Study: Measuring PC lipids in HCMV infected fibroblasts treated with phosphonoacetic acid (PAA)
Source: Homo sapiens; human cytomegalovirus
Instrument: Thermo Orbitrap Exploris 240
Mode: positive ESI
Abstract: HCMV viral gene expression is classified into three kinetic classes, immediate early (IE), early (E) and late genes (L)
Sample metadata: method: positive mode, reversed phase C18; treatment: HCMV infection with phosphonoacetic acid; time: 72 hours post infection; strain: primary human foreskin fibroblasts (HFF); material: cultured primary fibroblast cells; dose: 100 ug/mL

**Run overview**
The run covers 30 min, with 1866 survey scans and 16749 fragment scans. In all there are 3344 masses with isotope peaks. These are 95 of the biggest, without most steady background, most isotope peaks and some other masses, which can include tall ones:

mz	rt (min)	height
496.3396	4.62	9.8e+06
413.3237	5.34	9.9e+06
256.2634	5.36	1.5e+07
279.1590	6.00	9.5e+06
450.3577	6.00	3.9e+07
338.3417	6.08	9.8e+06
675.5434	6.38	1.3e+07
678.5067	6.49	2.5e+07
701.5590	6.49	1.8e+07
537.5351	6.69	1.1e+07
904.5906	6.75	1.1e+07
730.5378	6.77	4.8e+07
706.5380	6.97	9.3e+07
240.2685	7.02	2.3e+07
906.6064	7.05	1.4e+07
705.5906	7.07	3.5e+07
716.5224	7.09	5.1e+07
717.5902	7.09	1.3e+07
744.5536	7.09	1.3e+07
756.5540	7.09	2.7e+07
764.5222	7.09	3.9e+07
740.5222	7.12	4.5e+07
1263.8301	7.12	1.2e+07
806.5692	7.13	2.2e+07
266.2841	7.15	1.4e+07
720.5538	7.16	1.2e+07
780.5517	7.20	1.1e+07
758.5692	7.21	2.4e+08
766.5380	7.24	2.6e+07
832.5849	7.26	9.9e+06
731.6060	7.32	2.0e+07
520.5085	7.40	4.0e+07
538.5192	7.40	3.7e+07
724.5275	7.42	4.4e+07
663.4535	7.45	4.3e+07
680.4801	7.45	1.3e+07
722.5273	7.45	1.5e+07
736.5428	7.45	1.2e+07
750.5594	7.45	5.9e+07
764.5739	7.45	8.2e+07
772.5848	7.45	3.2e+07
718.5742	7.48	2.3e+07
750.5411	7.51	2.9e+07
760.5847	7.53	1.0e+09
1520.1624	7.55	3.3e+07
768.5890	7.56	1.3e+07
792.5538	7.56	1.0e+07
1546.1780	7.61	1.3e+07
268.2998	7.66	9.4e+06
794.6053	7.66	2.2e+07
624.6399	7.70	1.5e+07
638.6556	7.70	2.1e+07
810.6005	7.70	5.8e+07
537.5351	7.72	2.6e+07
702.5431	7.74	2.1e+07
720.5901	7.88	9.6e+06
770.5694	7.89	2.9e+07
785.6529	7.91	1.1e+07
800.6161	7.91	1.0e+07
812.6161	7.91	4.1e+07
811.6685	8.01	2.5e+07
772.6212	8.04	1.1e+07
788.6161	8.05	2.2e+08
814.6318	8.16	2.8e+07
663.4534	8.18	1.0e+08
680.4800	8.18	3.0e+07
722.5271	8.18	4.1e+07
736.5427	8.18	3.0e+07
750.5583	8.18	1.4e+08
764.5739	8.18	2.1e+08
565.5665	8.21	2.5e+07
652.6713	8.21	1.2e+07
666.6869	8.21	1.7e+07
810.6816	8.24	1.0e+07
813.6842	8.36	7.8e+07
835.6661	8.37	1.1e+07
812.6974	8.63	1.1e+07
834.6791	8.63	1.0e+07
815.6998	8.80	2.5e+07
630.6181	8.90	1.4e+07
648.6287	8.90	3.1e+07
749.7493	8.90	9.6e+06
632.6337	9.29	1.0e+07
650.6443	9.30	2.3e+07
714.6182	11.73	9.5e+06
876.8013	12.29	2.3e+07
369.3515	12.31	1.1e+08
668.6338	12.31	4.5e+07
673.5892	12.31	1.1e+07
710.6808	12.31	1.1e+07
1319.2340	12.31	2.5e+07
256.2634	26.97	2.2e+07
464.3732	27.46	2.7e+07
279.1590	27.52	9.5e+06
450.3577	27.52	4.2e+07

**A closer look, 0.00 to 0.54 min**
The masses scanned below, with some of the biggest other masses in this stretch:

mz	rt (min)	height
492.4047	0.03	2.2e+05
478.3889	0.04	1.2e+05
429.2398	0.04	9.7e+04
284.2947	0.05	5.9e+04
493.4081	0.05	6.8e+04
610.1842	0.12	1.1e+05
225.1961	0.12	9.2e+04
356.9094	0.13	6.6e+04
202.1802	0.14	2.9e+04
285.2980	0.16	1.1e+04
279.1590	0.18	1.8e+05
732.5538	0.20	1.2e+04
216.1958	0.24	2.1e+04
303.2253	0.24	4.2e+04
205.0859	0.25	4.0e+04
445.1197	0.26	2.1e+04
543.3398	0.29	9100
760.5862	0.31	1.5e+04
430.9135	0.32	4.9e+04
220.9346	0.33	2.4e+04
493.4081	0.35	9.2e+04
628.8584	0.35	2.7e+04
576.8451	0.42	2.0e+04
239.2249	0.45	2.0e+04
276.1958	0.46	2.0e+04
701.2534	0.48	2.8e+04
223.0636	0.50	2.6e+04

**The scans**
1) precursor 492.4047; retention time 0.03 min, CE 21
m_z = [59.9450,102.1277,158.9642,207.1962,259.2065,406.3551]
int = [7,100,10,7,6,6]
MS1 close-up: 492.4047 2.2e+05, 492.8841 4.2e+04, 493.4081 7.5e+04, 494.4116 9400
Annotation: Tentative composition C30H54NO4+. (p = 0.74).
Annotated peaks:
  m/z 259.2065 C18H27O+
  m/z 102.1277 C6H16N+

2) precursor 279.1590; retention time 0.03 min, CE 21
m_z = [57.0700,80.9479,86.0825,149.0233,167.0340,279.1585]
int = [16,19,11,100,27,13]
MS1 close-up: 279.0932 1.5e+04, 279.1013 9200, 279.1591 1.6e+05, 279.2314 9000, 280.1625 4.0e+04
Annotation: C16H23O4+; most likely C16H22O4 as [M+H]+. No structure assigned. (p = 0.71).
Structure candidates for C16H22O4 [M+H]+, most likely first:
  O=C1CCC2(CC1)OOC1(O2)C2CC3CC(C2)CC1C3 (14%)
  Octyl hydrogen phthalate, CCCCCCCCOC(=O)c1ccccc1C(=O)O (4%)
  Diisobutyl phthalate, CC(C)COC(=O)c1ccccc1C(=O)OCC(C)C (4%)
  Dibutyl phthalate, CCCCOC(=O)c1ccccc1C(=O)OCCCC (3%)
  not listed (75%)
Annotated peaks:
  m/z 279.1585 C16H23O4+ precursor
  m/z 167.0340 C8H7O4+
  m/z 149.0233 C8H5O3+
  m/z 57.0700 C4H9+

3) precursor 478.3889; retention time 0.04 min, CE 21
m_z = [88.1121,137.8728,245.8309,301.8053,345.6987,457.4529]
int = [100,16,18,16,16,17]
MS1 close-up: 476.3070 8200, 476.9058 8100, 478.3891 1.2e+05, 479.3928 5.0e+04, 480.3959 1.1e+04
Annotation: Tentative composition C29H52NO4+. (p = 0.74). Class: Steroids and steroid derivatives.
Annotated peaks:
  m/z 88.1121 C5H14N+

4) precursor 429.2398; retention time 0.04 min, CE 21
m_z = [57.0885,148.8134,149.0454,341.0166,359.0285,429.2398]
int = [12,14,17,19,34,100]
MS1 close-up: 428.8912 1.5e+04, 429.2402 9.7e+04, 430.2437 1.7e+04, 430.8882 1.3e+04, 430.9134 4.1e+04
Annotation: Reads as siloxane background ion. This scan alone may not settle the call. (p = 0.93)

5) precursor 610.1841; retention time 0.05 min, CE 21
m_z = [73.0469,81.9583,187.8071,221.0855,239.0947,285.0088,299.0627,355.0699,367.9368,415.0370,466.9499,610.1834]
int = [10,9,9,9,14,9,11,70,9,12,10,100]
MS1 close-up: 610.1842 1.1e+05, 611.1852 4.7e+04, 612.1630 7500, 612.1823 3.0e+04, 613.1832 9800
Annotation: Reads as siloxane background ion. This scan alone may not settle the call. (p = 0.93)

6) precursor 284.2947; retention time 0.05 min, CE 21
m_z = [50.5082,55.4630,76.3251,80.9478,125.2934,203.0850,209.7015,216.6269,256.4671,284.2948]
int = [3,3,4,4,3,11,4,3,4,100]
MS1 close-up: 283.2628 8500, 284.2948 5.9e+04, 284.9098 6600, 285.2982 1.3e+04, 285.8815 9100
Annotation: Tentative composition C18H38NO+. This scan alone may not settle the call.

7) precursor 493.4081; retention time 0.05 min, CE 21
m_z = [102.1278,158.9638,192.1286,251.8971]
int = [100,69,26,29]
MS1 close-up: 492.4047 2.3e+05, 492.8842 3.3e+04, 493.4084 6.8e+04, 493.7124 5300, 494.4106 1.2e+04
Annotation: Tentative composition C30H54NO4+. What was isolated is the M+1 isotope of that ion.

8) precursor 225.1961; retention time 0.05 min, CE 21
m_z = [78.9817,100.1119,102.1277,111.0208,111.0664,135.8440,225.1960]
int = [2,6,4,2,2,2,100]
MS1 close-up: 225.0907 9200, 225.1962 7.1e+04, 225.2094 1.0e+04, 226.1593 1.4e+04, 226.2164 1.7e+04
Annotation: Tentatively Dicyclohexylurea, O=C(NC1CCCCC1)NC1CCCCC1 (C13H24N2O, [M+H]+). (p = 0.52).
Structure candidates for C13H24N2O [M+H]+, most likely first:
  Dicyclohexylurea, O=C(NC1CCCCC1)NC1CCCCC1 (52%)
  not listed (48%)
Annotated peaks:
  m/z 225.1960 C13H25N2O+ precursor
  m/z 102.1277 C6H16N+
  m/z 100.1119 C6H14N+

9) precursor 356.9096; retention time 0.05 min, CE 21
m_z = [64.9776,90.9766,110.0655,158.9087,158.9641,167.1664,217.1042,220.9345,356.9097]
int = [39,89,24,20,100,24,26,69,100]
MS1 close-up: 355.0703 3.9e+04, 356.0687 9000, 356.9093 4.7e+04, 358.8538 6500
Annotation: Reads as inorganic or metal-containing ion. (p = 0.80)

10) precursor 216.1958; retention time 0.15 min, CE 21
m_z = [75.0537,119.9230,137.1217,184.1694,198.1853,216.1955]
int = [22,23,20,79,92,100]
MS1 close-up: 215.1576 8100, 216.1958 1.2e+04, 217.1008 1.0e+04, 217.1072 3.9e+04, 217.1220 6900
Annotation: Composition C12H26NO2+; not identified further. (p = 0.99).
Annotated peaks:
  m/z 216.1955 C12H26NO2+ precursor
  m/z 198.1853 C12H24NO+ (loss of H2O)
  m/z 184.1694 C11H22NO+ (loss of CH4O)

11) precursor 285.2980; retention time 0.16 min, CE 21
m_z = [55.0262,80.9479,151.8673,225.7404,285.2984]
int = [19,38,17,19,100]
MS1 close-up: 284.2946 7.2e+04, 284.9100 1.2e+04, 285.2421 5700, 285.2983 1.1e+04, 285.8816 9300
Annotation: Tentative composition C18H38NO+. What was isolated is the M+1 isotope of that ion. The spectrum may be mixed.

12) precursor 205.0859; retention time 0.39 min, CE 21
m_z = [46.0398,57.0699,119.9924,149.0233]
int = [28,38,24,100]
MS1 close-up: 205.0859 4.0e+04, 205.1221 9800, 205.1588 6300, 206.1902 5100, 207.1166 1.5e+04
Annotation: Composition C12H13O3+; not identified further. (p = 0.92).
Annotated peaks:
  m/z 149.0233 C8H5O3+ (loss of C4H8)
  m/z 57.0699 C4H9+

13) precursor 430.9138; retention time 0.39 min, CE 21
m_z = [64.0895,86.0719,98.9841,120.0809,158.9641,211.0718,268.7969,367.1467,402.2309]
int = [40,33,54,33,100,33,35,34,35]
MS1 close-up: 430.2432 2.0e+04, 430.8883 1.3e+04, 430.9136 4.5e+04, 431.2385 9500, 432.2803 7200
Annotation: Reads as salt cluster ion. This scan alone may not settle the call. (p = 0.78)

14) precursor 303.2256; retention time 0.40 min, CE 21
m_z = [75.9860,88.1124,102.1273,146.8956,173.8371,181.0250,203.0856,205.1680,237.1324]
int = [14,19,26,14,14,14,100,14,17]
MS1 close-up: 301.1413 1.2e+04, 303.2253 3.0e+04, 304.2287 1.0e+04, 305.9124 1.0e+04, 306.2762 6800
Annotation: No confident formula. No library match.

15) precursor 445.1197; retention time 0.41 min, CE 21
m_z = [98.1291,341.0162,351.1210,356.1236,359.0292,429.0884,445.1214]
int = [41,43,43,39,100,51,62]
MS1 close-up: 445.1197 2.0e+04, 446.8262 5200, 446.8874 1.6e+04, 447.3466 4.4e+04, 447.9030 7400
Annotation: Reads as siloxane background ion. This scan alone may not settle the call. (p = 0.93)

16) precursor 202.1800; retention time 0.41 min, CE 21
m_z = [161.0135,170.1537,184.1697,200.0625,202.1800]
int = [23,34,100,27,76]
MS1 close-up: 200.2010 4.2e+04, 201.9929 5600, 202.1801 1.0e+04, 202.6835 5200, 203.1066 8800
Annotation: C11H24NO2+; most likely C11H23NO2 as [M+H]+. No structure assigned. (p = 0.73) The spectrum may be mixed.
Structure candidates for C11H23NO2 [M+H]+, most likely first:
  11-aminoundecanoicacid, NCCCCCCCCCCC(=O)O (11%)
  not listed (89%)
Annotated peaks:
  m/z 202.1800 C11H24NO2+ precursor
  m/z 184.1697 C11H22NO+ (loss of H2O)
  m/z 170.1537 C10H20NO+ (loss of CH4O)

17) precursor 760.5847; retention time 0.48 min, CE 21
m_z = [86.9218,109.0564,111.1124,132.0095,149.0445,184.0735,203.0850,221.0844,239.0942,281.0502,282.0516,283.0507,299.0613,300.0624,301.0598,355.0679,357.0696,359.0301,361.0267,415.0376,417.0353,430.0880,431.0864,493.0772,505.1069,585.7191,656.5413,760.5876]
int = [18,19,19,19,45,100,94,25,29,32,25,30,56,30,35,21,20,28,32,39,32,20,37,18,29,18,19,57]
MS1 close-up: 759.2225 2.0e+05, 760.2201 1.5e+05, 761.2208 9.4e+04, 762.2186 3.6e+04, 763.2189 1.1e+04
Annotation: Level 3: PC 34:1 | C42H82NO8P | [M+H]+.
Annotated peaks:
  m/z 760.5876 C42H83NO8P+ precursor
  m/z 239.0942 C15H13NO2+•
  m/z 221.0844 C15H11NO+•
  m/z 203.0850 C16H11+
  m/z 184.0735 C5H15NO4P+
  m/z 149.0445 C5H9O5+

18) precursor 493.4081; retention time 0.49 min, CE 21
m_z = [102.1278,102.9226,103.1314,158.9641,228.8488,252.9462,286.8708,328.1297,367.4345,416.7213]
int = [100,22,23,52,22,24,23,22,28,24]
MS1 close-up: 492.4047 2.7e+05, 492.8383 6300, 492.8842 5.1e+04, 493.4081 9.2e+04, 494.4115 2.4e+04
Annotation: Tentative composition C30H54NO4+. What was isolated is the M+1 isotope of that ion.

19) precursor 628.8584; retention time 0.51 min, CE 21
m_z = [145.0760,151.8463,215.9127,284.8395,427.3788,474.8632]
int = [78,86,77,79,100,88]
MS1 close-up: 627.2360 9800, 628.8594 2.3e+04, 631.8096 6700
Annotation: Reads as inorganic or metal-containing ion. (p = 0.65)

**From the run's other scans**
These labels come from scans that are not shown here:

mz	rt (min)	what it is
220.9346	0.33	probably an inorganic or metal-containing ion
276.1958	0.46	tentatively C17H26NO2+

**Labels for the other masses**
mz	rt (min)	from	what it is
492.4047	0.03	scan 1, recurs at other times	tentatively C30H54NO4+ (perhaps background, or a peak's tail)
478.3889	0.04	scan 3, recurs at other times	tentatively C29H52NO4+ (perhaps background, or a peak's tail)
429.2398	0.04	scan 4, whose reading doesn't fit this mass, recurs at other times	not assigned (perhaps background, or a peak's tail)
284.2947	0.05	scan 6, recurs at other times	tentatively C18H38NO+ (perhaps background, or a peak's tail)
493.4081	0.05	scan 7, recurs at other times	perhaps an isotope peak of C30H54NO4+ (perhaps background, or a peak's tail)
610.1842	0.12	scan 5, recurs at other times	probably a siloxane background ion (perhaps background, or a peak's tail)
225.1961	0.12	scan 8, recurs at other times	tentatively Dicyclohexylurea, C13H24N2O [M+H]+, usually a lab contaminant (perhaps background, or a peak's tail)
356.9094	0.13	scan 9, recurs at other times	probably an inorganic or metal-containing ion (perhaps background, or a peak's tail)
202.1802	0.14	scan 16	probably C11H23NO2 [M+H]+ (the spectrum may be mixed)
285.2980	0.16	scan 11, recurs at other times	perhaps an isotope peak of C18H38NO+ (perhaps background, or a peak's tail)
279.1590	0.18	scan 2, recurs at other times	probably C16H22O4 [M+H]+ (perhaps background, or a peak's tail)
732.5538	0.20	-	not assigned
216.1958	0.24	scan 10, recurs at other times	C12H26NO2+ (perhaps background, or a peak's tail)
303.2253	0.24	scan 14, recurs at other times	not assigned (perhaps background, or a peak's tail)
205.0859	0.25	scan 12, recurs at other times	C12H13O3+ (perhaps background, or a peak's tail)
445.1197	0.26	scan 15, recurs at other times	probably a siloxane background ion (perhaps background, or a peak's tail)
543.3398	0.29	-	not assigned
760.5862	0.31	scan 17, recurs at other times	PC 34:1, C42H82NO8P [M+H]+ (perhaps background, or a peak's tail)
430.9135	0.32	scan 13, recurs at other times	probably a salt cluster ion (perhaps background, or a peak's tail)
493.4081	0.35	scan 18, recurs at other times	perhaps an isotope peak of C30H54NO4+ (perhaps background, or a peak's tail)
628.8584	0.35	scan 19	probably an inorganic or metal-containing ion
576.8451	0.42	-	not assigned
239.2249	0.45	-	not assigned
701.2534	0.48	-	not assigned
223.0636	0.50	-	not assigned